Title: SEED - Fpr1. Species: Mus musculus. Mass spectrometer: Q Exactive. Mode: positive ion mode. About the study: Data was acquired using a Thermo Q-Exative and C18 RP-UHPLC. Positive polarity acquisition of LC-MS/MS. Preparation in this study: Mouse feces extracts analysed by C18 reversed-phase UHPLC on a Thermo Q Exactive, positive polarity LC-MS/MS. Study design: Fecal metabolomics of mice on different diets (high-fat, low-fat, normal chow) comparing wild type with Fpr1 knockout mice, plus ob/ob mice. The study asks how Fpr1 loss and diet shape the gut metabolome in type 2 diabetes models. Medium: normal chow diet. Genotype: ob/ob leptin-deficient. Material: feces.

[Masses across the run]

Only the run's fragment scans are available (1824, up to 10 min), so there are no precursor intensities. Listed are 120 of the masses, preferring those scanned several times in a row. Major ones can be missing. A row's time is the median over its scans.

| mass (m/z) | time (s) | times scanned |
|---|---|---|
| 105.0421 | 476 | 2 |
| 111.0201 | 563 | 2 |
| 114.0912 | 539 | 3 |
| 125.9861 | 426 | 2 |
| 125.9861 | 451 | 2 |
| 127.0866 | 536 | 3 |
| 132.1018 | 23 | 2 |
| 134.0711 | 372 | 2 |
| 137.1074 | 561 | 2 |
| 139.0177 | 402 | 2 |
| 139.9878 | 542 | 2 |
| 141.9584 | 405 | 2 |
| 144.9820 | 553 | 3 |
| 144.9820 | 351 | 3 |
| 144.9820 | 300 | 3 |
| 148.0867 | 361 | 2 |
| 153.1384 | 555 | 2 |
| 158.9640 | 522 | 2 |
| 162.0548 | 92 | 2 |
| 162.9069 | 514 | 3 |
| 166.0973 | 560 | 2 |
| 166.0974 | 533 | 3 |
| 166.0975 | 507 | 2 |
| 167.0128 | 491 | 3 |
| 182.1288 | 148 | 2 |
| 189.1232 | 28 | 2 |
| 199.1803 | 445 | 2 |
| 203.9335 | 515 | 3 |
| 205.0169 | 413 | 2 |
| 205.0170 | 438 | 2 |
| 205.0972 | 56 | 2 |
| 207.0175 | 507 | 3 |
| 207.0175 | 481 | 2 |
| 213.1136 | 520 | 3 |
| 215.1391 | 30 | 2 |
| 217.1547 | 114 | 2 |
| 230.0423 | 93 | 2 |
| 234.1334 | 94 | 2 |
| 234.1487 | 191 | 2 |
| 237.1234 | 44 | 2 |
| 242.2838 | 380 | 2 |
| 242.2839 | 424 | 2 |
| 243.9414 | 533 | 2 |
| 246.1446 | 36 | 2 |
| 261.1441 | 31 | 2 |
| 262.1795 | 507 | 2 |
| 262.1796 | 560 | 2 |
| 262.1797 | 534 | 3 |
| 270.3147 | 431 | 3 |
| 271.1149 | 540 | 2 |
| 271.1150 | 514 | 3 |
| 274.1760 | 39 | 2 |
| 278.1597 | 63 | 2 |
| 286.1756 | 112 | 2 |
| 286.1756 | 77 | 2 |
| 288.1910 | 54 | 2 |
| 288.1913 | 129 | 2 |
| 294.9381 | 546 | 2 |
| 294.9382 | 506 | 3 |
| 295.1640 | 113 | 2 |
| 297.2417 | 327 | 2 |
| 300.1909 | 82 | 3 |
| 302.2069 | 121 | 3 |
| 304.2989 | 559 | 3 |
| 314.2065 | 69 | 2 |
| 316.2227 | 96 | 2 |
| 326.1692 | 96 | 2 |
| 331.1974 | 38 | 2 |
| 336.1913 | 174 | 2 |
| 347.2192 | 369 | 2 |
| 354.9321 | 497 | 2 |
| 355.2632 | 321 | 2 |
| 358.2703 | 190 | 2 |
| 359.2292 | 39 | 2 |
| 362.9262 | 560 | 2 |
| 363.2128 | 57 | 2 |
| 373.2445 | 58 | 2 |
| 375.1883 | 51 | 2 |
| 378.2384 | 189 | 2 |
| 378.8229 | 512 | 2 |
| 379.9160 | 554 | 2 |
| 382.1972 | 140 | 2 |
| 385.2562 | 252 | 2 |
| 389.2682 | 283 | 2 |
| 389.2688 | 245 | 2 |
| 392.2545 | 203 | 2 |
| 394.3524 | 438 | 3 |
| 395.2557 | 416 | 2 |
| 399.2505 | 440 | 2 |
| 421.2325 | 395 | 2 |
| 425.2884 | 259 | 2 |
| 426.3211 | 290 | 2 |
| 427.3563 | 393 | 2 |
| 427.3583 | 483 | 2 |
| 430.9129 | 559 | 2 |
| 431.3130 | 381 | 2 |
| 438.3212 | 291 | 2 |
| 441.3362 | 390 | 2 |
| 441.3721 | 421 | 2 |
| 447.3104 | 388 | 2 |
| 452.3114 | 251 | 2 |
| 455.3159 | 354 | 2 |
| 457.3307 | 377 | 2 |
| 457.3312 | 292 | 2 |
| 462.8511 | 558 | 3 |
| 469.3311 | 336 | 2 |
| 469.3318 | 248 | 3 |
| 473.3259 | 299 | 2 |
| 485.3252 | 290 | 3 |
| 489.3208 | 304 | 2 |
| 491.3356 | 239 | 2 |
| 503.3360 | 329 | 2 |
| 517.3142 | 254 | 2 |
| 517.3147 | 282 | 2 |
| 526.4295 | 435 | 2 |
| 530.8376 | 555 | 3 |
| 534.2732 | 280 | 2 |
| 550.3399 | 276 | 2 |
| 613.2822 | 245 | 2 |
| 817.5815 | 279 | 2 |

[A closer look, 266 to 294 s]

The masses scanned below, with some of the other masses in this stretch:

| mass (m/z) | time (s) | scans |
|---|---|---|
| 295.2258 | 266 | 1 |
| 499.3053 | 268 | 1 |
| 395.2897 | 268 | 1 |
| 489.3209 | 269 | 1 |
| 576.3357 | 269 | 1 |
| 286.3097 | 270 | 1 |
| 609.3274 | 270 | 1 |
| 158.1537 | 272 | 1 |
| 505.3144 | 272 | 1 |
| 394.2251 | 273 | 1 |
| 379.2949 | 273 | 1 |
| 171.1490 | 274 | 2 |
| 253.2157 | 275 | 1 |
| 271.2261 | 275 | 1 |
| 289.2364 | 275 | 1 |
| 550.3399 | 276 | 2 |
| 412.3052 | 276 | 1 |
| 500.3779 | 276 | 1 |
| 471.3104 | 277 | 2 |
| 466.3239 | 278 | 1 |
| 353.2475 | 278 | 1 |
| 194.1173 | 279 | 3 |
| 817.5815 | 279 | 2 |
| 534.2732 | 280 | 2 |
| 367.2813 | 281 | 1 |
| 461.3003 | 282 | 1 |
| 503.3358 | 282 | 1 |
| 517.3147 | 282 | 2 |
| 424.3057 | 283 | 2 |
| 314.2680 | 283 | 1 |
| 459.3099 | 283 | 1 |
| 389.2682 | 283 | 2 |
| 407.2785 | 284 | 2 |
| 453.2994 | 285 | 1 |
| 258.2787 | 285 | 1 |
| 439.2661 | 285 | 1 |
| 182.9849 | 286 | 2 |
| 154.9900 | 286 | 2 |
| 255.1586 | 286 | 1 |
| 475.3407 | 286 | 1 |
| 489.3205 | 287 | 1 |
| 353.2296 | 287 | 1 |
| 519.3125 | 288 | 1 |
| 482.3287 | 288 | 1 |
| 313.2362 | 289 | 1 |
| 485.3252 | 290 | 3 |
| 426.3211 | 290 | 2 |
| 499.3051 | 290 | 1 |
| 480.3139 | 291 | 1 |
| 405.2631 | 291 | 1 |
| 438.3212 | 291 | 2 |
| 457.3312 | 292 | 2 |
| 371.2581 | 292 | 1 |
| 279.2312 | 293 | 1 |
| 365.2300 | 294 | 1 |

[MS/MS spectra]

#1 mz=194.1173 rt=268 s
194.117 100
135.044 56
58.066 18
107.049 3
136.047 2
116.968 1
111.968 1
[M]+ of C11H16NO2; best candidate, uncertain: (4-carboxyphenyl)methyl-trimethylazanium, C[N+](C)(C)Cc1ccc(C(=O)O)cc1.
Peak assignments: 194.117 C11H16NO2+ (precursor) | 135.044 C8H7O2+ | 107.049 C7H7O+ | 58.066 C3H8N+
Chance of each structure for C11H16NO2 [M]+: 0.58 (4-carboxyphenyl)methyl-trimethylazanium, C[N+](C)(C)Cc1ccc(C(=O)O)cc1 | 0.06 (3-carboxyphenyl)methyl-trimethylazanium, C[N+](C)(C)Cc1cccc(C(=O)O)c1 | 0.36 something else

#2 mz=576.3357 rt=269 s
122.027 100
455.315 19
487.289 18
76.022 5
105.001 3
Ranked ion formulas (unconfirmed): C32H50NO6S+ 0.41.

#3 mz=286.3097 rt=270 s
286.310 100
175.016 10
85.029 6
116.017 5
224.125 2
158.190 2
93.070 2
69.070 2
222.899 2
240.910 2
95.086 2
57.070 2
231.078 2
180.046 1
Tentative composition C18H40NO+. This spectrum alone may not be enough to confirm it.

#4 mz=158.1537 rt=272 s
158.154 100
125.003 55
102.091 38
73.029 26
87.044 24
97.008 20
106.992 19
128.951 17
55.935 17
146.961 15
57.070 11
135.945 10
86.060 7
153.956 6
Likely formula C9H19NO ([M+H]+, ion C9H20NO+). Much of the strong signal is not assigned to this ion.

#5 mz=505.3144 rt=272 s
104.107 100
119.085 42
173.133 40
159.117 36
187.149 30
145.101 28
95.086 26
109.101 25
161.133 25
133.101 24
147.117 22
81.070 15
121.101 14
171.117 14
The ion is C29H45O7+. A better scan would help confirm this.
Peak assignments: 187.149 C14H19+ | 173.133 C13H17+ | 171.117 C13H15+ | 161.133 C12H17+ | 159.117 C12H15+ | 147.117 C11H15+ | 145.101 C11H13+ | 133.101 C10H13+ | 121.101 C9H13+ | 119.085 C9H11+ | 109.101 C8H13+ | 95.086 C7H11+ | 81.070 C6H9+

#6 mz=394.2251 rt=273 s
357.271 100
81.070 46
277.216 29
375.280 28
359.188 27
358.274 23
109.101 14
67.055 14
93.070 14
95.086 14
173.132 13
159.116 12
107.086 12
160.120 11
The ion is C18H36NO6S+. A better scan would help confirm this.

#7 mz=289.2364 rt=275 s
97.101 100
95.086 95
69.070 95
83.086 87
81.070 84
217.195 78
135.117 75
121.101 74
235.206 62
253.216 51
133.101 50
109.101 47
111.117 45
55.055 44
Likely formula C16H32O4 ([M+H]+, ion C16H33O4+). Likely class: Fatty Acyls.
Peak assignments: 253.216 C16H29O2+ | 235.206 C16H27O+ | 217.195 C16H25+ | 135.117 C10H15+ | 133.101 C10H13+ | 121.101 C9H13+ | 111.117 C8H15+ | 109.101 C8H13+ | 97.101 C7H13+ | 95.086 C7H11+ | 83.086 C6H11+ | 81.070 C6H9+ | 69.070 C5H9+ | 55.055 C4H7+
Chance of each structure for C16H32O4 [M+H]+: 0.13 10,16-dihydroxyhexadecanoic acid, O=C(O)CCCCCCCCC(O)CCCCCCO | 0.05 9,16-dihydroxy-palmitic acid, O=C(O)CCCCCCCC(O)CCCCCCCO | 0.03 11,16-dihydroxyhexadecanoic acid, O=C(O)CCCCCCCCCC(O)CCCCCO | 0.79 something else

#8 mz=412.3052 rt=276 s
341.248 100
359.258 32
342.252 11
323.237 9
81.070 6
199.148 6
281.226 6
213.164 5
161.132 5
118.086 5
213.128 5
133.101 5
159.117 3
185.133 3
The ion is C23H42NO5+. Likely class: Steroids and steroid derivatives.
Peak assignments: 359.258 C23H35O3+ | 341.248 C23H33O2+ | 323.237 C23H31O+ | 281.226 C21H29+ | 213.164 C16H21+ | 213.128 C15H17O+ | 199.148 C15H19+ | 161.132 C12H17+ | 133.101 C10H13+ | 81.070 C6H9+

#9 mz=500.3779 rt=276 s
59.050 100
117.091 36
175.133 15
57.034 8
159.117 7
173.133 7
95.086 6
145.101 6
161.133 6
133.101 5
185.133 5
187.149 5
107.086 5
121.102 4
[M+NH4]+ of C24H50O9; best candidate, uncertain: PPG (8), CC(O)COC(C)COC(C)COC(C)COC(C)COC(C)COC(C)COC(C)CO. Likely class: Organooxygen compounds.
Peak assignments: 187.149 C14H19+ | 185.133 C14H17+ | 175.133 C9H19O3+ | 173.133 C13H17+ | 161.133 C12H17+ | 159.117 C12H15+ | 145.101 C11H13+ | 133.101 C10H13+ | 121.102 C9H13+ | 117.091 C6H13O2+ | 107.086 C8H11+ | 95.086 C7H11+ | 59.050 C3H7O+ | 57.034 C3H5O+
Chance of each structure for C24H50O9 [M+NH4]+: 0.68 PPG (8), CC(O)COC(C)COC(C)COC(C)COC(C)COC(C)COC(C)COC(C)CO | 0.06 CC(O)COC(C)COC(C)COC(C)COCC(C)OCC(C)OCC(C)OCC(C)O | 0.26 something else

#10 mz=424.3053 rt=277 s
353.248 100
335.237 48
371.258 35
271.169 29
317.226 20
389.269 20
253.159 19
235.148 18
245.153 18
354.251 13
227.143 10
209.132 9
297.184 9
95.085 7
[M+NH4]+ of C24H38O5; best candidate, uncertain: 7-Ketodeoxycholic acid, CC(CCC(=O)O)C1CCC2C3C(=O)CC4CC(O)CCC4(C)C3CC(O)C12C. Likely class: Steroids and steroid derivatives.
Peak assignments: 389.269 C24H37O4+ | 371.258 C24H35O3+ | 353.248 C24H33O2+ | 335.237 C24H31O+ | 227.143 C16H19O+ | 209.132 C16H17+ | 95.085 C7H11+
Chance of each structure for C24H38O5 [M+NH4]+: 0.67 7-Ketodeoxycholic acid, CC(CCC(=O)O)C1CCC2C3C(=O)CC4CC(O)CCC4(C)C3CC(O)C12C | 0.33 something else

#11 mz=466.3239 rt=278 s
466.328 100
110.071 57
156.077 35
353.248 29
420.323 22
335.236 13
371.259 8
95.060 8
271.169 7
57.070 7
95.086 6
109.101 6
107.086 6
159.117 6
Fragments with one fitting formula: 159.117 C12H15+, 156.077 C6H10N3O2+, 110.071 C5H8N3+, 109.101 C8H13+, 107.086 C8H11+, 95.086 C7H11+, 95.060 C5H7N2+, 57.070 C4H9+.

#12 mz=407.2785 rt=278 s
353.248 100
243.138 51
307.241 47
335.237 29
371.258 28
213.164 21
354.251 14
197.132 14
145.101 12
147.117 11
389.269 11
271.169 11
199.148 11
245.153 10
Comes out with scan 10, and together they fit one molecule, C24H38O5, as [M+NH4]+ there and [M+H]+ here. From this scan alone: 3-alpha-7-beta-12-keto, C24H38O5, [M+H]+, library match (level 2). SMILES CC(CCC(=O)O)C1CCC2C3C(O)CC4CC(O)CCC4(C)C3CC(=O)C12C. Compound class: Lipids and lipid-like molecules > Steroids and steroid derivatives.
Peak assignments: 389.269 C24H37O4+ | 371.258 C24H35O3+ | 353.248 C24H33O2+ | 335.237 C24H31O+ | 307.241 C23H31+ | 245.153 C16H21O2+ | 213.164 C16H21+ | 199.148 C15H19+ | 197.132 C15H17+ | 147.117 C11H15+ | 145.101 C11H13+

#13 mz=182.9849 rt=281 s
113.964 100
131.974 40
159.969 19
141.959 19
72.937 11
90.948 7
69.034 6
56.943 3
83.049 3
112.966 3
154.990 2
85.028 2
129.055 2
Reads as inorganic or metal-containing ion.

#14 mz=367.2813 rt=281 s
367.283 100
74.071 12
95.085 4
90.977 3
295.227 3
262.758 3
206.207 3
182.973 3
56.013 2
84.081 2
Fragments with one fitting formula: 95.085 C7H11+, 84.081 C5H10N+, 74.071 C2H8N3+, 56.013 C2H2NO+.

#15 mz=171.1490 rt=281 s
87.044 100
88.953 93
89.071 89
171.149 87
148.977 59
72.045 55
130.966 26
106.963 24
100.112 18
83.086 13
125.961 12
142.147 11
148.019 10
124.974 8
Likely formula C9H18N2O ([M+H]+, ion C9H19N2O+). Much of the strong signal is not assigned to this ion.

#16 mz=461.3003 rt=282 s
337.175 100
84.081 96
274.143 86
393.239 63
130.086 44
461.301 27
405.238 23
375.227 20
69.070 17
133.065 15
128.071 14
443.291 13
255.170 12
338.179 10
Likely formula C26H40N2O5 ([M+H]+, ion C26H41N2O5+).
Peak assignments: 461.301 C26H41N2O5+ (precursor) | 443.291 C26H39N2O4+ | 405.238 C22H33N2O5+ | 393.239 C21H33N2O5+ | 375.227 C21H31N2O4+ | 337.175 C17H25N2O5+ | 274.143 C16H20NO3+ | 255.170 C13H23N2O3+ | 133.065 C9H9O+ | 130.086 C6H12NO2+ | 128.071 C6H10NO2+ | 84.081 C5H10N+ | 69.070 C5H9+

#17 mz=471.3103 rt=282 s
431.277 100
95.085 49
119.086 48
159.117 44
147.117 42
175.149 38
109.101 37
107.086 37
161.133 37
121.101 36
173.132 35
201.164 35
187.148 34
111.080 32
Likely formula C29H42O5 ([M+H]+, ion C29H43O5+).
Peak assignments: 201.164 C15H21+ | 187.148 C14H19+ | 175.149 C13H19+ | 173.132 C13H17+ | 161.133 C12H17+ | 159.117 C12H15+ | 147.117 C11H15+ | 121.101 C9H13+ | 119.086 C9H11+ | 111.080 C7H11O+ | 109.101 C8H13+ | 107.086 C8H11+ | 95.085 C7H11+

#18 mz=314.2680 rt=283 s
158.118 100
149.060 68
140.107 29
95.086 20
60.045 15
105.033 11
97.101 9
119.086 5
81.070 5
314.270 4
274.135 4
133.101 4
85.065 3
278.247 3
Tentative composition C18H36NO3+.
Peak assignments: 314.270 C18H36NO3+ (precursor) | 158.118 C8H16NO2+ | 140.107 C8H14NO+ | 119.086 C9H11+ | 105.033 C7H5O+ | 97.101 C7H13+ | 95.086 C7H11+ | 81.070 C6H9+ | 60.045 C2H6NO+

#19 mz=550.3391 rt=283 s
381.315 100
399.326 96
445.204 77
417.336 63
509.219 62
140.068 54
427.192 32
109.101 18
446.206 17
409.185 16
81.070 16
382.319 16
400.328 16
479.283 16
The ion is C27H52NO8S+.

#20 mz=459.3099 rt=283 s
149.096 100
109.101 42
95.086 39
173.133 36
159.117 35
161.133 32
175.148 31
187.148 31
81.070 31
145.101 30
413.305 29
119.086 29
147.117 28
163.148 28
The ion is C28H43O5+.
Peak assignments: 413.305 C27H41O3+ | 187.148 C14H19+ | 175.148 C13H19+ | 173.133 C13H17+ | 163.148 C12H19+ | 161.133 C12H17+ | 159.117 C12H15+ | 149.096 C10H13O+ | 147.117 C11H15+ | 145.101 C11H13+ | 119.086 C9H11+ | 109.101 C8H13+ | 95.086 C7H11+ | 81.070 C6H9+

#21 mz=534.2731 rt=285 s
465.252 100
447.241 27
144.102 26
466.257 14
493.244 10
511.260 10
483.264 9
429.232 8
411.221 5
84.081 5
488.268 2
Ranked ion formulas (unconfirmed): C25H44NO9S+ 0.60. If right, neutral C25H43NO9S, [M+H]+. Assuming C25H44NO9S+: assigned ions: 493.244 C23H41O9S+, 465.252 C22H41O8S+, 447.241 C22H39O7S+, 429.232 C22H37O6S+, 411.221 C22H35O5S+, 144.102 C7H14NO2+, 84.081 C5H10N+.

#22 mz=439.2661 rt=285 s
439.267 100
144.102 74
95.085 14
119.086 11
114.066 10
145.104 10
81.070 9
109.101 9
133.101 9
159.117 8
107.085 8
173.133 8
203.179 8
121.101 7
Ranked ion formulas (unconfirmed): C20H35N6O5+ 0.17. Fragments with one fitting formula: 173.133 C13H17+, 159.117 C12H15+, 144.102 C7H14NO2+, 133.101 C10H13+, 121.101 C9H13+, 119.086 C9H11+, 114.066 C4H8N3O+, 109.101 C8H13+, 107.085 C8H11+, 95.085 C7H11+, 81.070 C6H9+.

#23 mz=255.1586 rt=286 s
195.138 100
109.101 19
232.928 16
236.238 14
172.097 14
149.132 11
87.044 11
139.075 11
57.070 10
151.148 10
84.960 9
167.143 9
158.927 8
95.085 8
Likely formula C14H22O4 ([M+H]+, ion C14H23O4+).
Peak assignments: 195.138 C12H19O2+ | 167.143 C11H19O+ | 151.148 C11H19+ | 149.132 C11H17+ | 139.075 C8H11O2+ | 109.101 C8H13+ | 95.085 C7H11+ | 87.044 C4H7O2+ | 57.070 C4H9+

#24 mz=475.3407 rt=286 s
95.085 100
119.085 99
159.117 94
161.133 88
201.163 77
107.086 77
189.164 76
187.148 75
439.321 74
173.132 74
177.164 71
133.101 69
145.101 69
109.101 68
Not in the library, but it fragments like Platanic acid (CC(=O)C1CCC2(C(=O)O)CCC3(C)C(CCC4C5(C)CCC(O)C(C)(C)C5CCC43C)C12) offset by +15.9949 = +O. Likely C29H46O5, observed as [M+H]+. Likely change: an extra oxygen (hydroxylated or oxidized form). Treat the relationship as a lead only.
Peak assignments: 439.321 C29H43O3+ | 201.163 C15H21+ | 189.164 C14H21+ | 187.148 C14H19+ | 177.164 C13H21+ | 173.132 C13H17+ | 161.133 C12H17+ | 159.117 C12H15+ | 145.101 C11H13+ | 133.101 C10H13+ | 119.085 C9H11+ | 109.101 C8H13+ | 107.086 C8H11+ | 95.085 C7H11+

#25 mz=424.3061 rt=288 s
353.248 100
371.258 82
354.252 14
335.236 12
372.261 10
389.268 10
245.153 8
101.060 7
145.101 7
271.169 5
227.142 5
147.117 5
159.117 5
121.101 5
Elutes with scan 12, and the two masses fit one molecule, C24H38O5, as [M+H]+ there and [M+NH4]+ here. Without that clue: Likely 3-Dehydrocholic acid, CC(CCC(=O)O)C1CCC2C3C(O)CC4CC(=O)CCC4(C)C3CC(O)C12C or a close isomer (C24H38O5, [M+NH4]+). Likely class: Steroids and steroid derivatives.
Peak assignments: 389.268 C24H37O4+ | 371.258 C24H35O3+ | 353.248 C24H33O2+ | 335.236 C24H31O+ | 227.142 C16H19O+ | 159.117 C12H15+ | 147.117 C11H15+ | 145.101 C11H13+ | 121.101 C9H13+ | 101.060 C5H9O2+
Chance of each structure for C24H38O5 [M+NH4]+: 0.38 3-Dehydrocholic acid, CC(CCC(=O)O)C1CCC2C3C(O)CC4CC(=O)CCC4(C)C3CC(O)C12C | 0.62 something else

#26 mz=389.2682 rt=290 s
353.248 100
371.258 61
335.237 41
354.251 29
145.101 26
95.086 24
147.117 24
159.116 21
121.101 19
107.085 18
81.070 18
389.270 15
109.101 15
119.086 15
Appears at about the same time as scan 12, and together they fit one molecule, C24H38O5, as [M+H]+ there and [M+H-H2O]+ here. The ion is then C24H37O4+.
Peak assignments: 389.270 C24H37O4+ (precursor) | 371.258 C24H35O3+ | 353.248 C24H33O2+ | 335.237 C24H31O+ | 159.116 C12H15+ | 147.117 C11H15+ | 145.101 C11H13+ | 121.101 C9H13+ | 119.086 C9H11+ | 109.101 C8H13+ | 107.085 C8H11+ | 95.086 C7H11+ | 81.070 C6H9+
Chance of each structure: 0.11 3beta,7alpha,12alpha-Trihydroxychol-5-en-24-oic Acid, CC(CCC(=O)O)C1CCC2C3C(O)C=C4CC(O)CCC4(C)C3CC(O)C12C as [M+H-H2O]+ | 0.05 CC(CCC(=O)O)C1CCC2C3C(O)C(O)C4CC(O)CCC4(C)C3CC(O)C12C as [M+H-2H2O]+ | 0.04 CC(CCC(=O)O)C1CCC2C3C(=O)C(O)C4CC(O)CCC4(C)C3CCC12C as [M+H-H2O]+ | 0.80 something else

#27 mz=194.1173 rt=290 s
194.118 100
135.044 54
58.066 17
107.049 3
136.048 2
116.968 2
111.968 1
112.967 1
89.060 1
[M]+ of C11H16NO2; best candidate, uncertain: (4-carboxyphenyl)methyl-trimethylazanium, C[N+](C)(C)Cc1ccc(C(=O)O)cc1.
Peak assignments: 194.118 C11H16NO2+ (precursor) | 135.044 C8H7O2+ | 107.049 C7H7O+ | 58.066 C3H8N+
Chance of each structure for C11H16NO2 [M]+: 0.58 (4-carboxyphenyl)methyl-trimethylazanium, C[N+](C)(C)Cc1ccc(C(=O)O)cc1 | 0.06 (3-carboxyphenyl)methyl-trimethylazanium, C[N+](C)(C)Cc1cccc(C(=O)O)c1 | 0.36 something else

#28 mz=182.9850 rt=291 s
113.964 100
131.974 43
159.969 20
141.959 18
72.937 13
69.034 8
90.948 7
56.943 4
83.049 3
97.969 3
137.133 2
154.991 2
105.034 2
Reads as inorganic or metal-containing ion.

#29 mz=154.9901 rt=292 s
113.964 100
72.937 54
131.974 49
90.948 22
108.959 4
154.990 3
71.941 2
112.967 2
Reads as inorganic or metal-containing ion.

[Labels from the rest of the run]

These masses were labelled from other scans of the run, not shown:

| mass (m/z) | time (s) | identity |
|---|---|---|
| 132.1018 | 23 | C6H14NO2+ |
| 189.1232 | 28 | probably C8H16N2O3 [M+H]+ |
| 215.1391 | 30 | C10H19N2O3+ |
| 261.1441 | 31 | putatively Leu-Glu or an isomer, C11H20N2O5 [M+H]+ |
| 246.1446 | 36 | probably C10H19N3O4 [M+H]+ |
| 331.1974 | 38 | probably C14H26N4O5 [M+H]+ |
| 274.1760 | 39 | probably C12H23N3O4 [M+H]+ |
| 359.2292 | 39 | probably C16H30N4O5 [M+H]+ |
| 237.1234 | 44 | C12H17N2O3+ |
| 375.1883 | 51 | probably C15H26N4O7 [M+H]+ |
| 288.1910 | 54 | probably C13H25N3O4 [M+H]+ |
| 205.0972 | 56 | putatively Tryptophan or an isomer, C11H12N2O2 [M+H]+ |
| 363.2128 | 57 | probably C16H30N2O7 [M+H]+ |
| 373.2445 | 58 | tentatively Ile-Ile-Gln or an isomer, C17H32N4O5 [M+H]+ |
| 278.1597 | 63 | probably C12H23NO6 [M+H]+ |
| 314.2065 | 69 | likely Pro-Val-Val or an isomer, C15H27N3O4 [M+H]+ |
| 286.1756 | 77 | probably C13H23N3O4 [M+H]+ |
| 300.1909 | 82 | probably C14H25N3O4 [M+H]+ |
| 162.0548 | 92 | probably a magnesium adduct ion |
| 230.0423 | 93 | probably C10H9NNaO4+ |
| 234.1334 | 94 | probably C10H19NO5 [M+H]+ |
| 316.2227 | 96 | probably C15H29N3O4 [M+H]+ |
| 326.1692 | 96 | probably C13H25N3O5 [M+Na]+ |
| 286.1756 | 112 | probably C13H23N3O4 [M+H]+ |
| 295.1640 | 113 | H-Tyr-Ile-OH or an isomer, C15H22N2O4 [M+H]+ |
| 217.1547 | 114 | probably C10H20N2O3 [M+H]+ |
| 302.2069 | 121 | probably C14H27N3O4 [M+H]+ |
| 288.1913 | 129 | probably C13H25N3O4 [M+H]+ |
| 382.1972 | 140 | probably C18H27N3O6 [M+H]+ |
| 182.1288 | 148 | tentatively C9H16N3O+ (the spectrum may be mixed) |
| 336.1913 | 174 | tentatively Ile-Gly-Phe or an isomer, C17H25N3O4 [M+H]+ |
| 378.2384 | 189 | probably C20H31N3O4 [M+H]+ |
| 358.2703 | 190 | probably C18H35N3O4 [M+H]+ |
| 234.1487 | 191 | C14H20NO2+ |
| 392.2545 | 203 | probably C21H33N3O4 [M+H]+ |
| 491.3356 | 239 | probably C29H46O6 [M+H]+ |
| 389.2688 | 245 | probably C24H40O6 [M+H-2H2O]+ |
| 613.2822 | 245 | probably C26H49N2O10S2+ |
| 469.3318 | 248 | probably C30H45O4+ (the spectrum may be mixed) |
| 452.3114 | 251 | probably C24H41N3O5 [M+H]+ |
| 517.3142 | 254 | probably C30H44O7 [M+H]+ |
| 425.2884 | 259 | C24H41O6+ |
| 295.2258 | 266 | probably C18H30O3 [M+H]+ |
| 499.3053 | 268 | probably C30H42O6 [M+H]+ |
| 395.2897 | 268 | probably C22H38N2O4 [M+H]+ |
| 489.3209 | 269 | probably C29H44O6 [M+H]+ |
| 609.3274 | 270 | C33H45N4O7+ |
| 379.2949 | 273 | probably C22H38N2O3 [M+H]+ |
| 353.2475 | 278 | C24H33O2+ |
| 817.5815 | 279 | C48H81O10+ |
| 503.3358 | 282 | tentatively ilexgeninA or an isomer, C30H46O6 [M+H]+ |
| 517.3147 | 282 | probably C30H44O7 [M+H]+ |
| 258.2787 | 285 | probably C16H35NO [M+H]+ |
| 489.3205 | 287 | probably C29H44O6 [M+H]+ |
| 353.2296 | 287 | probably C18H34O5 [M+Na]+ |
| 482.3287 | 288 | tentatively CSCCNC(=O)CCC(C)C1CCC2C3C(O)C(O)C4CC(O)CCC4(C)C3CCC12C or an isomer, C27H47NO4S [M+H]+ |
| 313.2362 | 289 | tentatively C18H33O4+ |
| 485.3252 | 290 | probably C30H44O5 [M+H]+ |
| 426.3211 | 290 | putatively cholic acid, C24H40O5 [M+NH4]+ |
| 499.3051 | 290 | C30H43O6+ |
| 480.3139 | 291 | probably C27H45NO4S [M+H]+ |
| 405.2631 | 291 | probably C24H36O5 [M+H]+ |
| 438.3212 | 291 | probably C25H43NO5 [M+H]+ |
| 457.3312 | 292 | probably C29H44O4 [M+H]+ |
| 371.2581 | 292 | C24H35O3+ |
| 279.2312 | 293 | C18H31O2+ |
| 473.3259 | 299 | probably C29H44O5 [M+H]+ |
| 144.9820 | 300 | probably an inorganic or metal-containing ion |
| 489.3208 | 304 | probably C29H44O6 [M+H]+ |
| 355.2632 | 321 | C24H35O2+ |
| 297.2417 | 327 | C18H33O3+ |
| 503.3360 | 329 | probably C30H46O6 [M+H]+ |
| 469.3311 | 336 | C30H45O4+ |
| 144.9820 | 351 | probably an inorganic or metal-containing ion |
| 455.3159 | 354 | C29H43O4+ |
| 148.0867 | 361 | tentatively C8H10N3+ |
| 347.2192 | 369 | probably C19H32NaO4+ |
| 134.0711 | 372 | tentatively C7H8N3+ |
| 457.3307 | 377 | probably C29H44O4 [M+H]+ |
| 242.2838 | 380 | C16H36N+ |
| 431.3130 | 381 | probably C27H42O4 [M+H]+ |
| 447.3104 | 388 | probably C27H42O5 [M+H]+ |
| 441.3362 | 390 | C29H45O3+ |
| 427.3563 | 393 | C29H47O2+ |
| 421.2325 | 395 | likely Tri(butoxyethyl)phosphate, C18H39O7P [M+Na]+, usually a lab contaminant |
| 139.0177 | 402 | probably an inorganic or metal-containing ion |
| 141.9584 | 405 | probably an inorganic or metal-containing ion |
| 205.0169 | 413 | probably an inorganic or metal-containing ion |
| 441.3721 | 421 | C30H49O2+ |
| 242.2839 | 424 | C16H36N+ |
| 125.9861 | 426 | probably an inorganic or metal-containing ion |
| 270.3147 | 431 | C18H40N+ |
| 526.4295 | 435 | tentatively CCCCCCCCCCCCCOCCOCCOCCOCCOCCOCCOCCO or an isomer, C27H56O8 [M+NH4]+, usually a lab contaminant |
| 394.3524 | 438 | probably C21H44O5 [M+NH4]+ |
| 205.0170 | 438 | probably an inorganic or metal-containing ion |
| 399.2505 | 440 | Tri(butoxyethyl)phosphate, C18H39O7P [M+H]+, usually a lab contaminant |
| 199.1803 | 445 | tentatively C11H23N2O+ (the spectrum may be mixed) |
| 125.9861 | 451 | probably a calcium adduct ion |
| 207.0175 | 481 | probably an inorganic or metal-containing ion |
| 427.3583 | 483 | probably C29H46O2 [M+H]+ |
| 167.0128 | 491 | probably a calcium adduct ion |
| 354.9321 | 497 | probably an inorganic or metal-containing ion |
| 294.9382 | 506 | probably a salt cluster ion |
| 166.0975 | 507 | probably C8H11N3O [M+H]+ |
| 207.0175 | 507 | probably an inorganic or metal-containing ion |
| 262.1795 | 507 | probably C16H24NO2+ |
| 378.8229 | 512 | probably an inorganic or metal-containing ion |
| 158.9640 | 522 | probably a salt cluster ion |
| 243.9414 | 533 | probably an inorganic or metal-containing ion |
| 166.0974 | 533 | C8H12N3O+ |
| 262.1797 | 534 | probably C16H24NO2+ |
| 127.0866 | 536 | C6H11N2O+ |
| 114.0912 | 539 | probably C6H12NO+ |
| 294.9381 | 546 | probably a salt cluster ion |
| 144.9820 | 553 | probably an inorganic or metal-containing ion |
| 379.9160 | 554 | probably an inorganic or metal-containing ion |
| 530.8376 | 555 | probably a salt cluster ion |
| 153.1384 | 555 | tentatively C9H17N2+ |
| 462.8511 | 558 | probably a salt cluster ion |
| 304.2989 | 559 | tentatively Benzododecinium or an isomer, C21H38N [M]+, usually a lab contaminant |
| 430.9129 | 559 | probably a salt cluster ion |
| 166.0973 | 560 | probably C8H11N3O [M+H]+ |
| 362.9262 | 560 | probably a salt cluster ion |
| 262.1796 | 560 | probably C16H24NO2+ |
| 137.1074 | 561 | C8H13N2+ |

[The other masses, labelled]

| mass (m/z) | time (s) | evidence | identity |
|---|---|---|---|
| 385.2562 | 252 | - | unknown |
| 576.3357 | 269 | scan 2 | unknown |
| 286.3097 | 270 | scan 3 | tentatively C18H40NO+ |
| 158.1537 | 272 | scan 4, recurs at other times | probably C9H19NO [M+H]+ (the spectrum may be mixed) (perhaps background, or a peak's tail) |
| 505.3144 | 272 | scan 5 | probably C29H45O7+ |
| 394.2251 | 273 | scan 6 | probably C18H36NO6S+ |
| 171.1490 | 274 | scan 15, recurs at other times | probably C9H18N2O [M+H]+ (the spectrum may be mixed) (perhaps background, or a peak's tail) |
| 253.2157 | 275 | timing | probably [M+H-2H2O]+ of the molecule that gives 289.2364 (C16H32O4) |
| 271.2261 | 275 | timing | probably [M+H-H2O]+ of the molecule that gives 289.2364 (C16H32O4) |
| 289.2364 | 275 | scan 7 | probably C16H32O4 [M+H]+ |
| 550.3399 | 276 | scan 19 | probably C27H52NO8S+ |
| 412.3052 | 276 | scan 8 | C23H42NO5+ |
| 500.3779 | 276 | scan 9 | tentatively PPG (8), C24H50O9 [M+NH4]+, usually a lab contaminant |
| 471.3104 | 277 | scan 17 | probably C29H42O5 [M+H]+ |
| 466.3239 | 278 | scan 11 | unknown |
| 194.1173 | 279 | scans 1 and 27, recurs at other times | tentatively (4-carboxyphenyl)methyl-trimethylazanium, C11H16NO2 [M]+, usually a lab contaminant (perhaps background, or a peak's tail) |
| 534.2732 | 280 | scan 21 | unknown |
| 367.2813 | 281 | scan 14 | unknown |
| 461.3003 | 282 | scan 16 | probably C26H40N2O5 [M+H]+ |
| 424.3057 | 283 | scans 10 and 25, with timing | likely 3-Dehydrocholic acid or an isomer, C24H38O5 [M+NH4]+, though it may just be [M+NH4]+ of the molecule that gives 407.2785 (putatively 3-alpha-7-beta-12-keto) |
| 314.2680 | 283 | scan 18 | tentatively C18H36NO3+ |
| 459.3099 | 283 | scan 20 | C28H43O5+ |
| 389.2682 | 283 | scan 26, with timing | probably [M+H-H2O]+ of the molecule that gives 407.2785 (putatively 3-alpha-7-beta-12-keto) |
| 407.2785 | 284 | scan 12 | putatively 3-alpha-7-beta-12-keto, C24H38O5 [M+H]+ |
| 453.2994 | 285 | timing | probably [M+H-2H2O]+ of the molecule that gives 489.3205 (C29H44O6) |
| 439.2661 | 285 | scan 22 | unknown |
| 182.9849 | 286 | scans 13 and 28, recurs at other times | probably an inorganic or metal-containing ion (perhaps background, or a peak's tail) |
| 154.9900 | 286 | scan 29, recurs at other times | probably an inorganic or metal-containing ion (perhaps background, or a peak's tail) |
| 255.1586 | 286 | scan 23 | probably C14H22O4 [M+H]+ |
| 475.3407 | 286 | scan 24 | probably C29H46O5 [M+H]+ |
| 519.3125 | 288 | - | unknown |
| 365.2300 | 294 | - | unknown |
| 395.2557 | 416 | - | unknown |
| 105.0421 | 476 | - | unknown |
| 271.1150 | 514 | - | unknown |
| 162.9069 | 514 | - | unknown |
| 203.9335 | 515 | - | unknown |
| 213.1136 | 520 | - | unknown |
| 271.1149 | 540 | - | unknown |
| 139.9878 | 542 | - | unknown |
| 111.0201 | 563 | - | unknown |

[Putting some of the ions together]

- At 275 s, 3 masses probably come from one molecule, C16H32O4: 289.2364 [M+H]+, 271.2261 [M+H-H2O]+ and 253.2157 [M+H-2H2O]+.
- At 284 s, 2 masses probably come from one molecule, putatively 3-alpha-7-beta-12-keto (C24H38O5): 407.2785 [M+H]+ and 389.2682 [M+H-H2O]+.
- At 287 s, 2 masses probably come from one molecule, C29H44O6: 489.3205 [M+H]+ and 453.2994 [M+H-2H2O]+.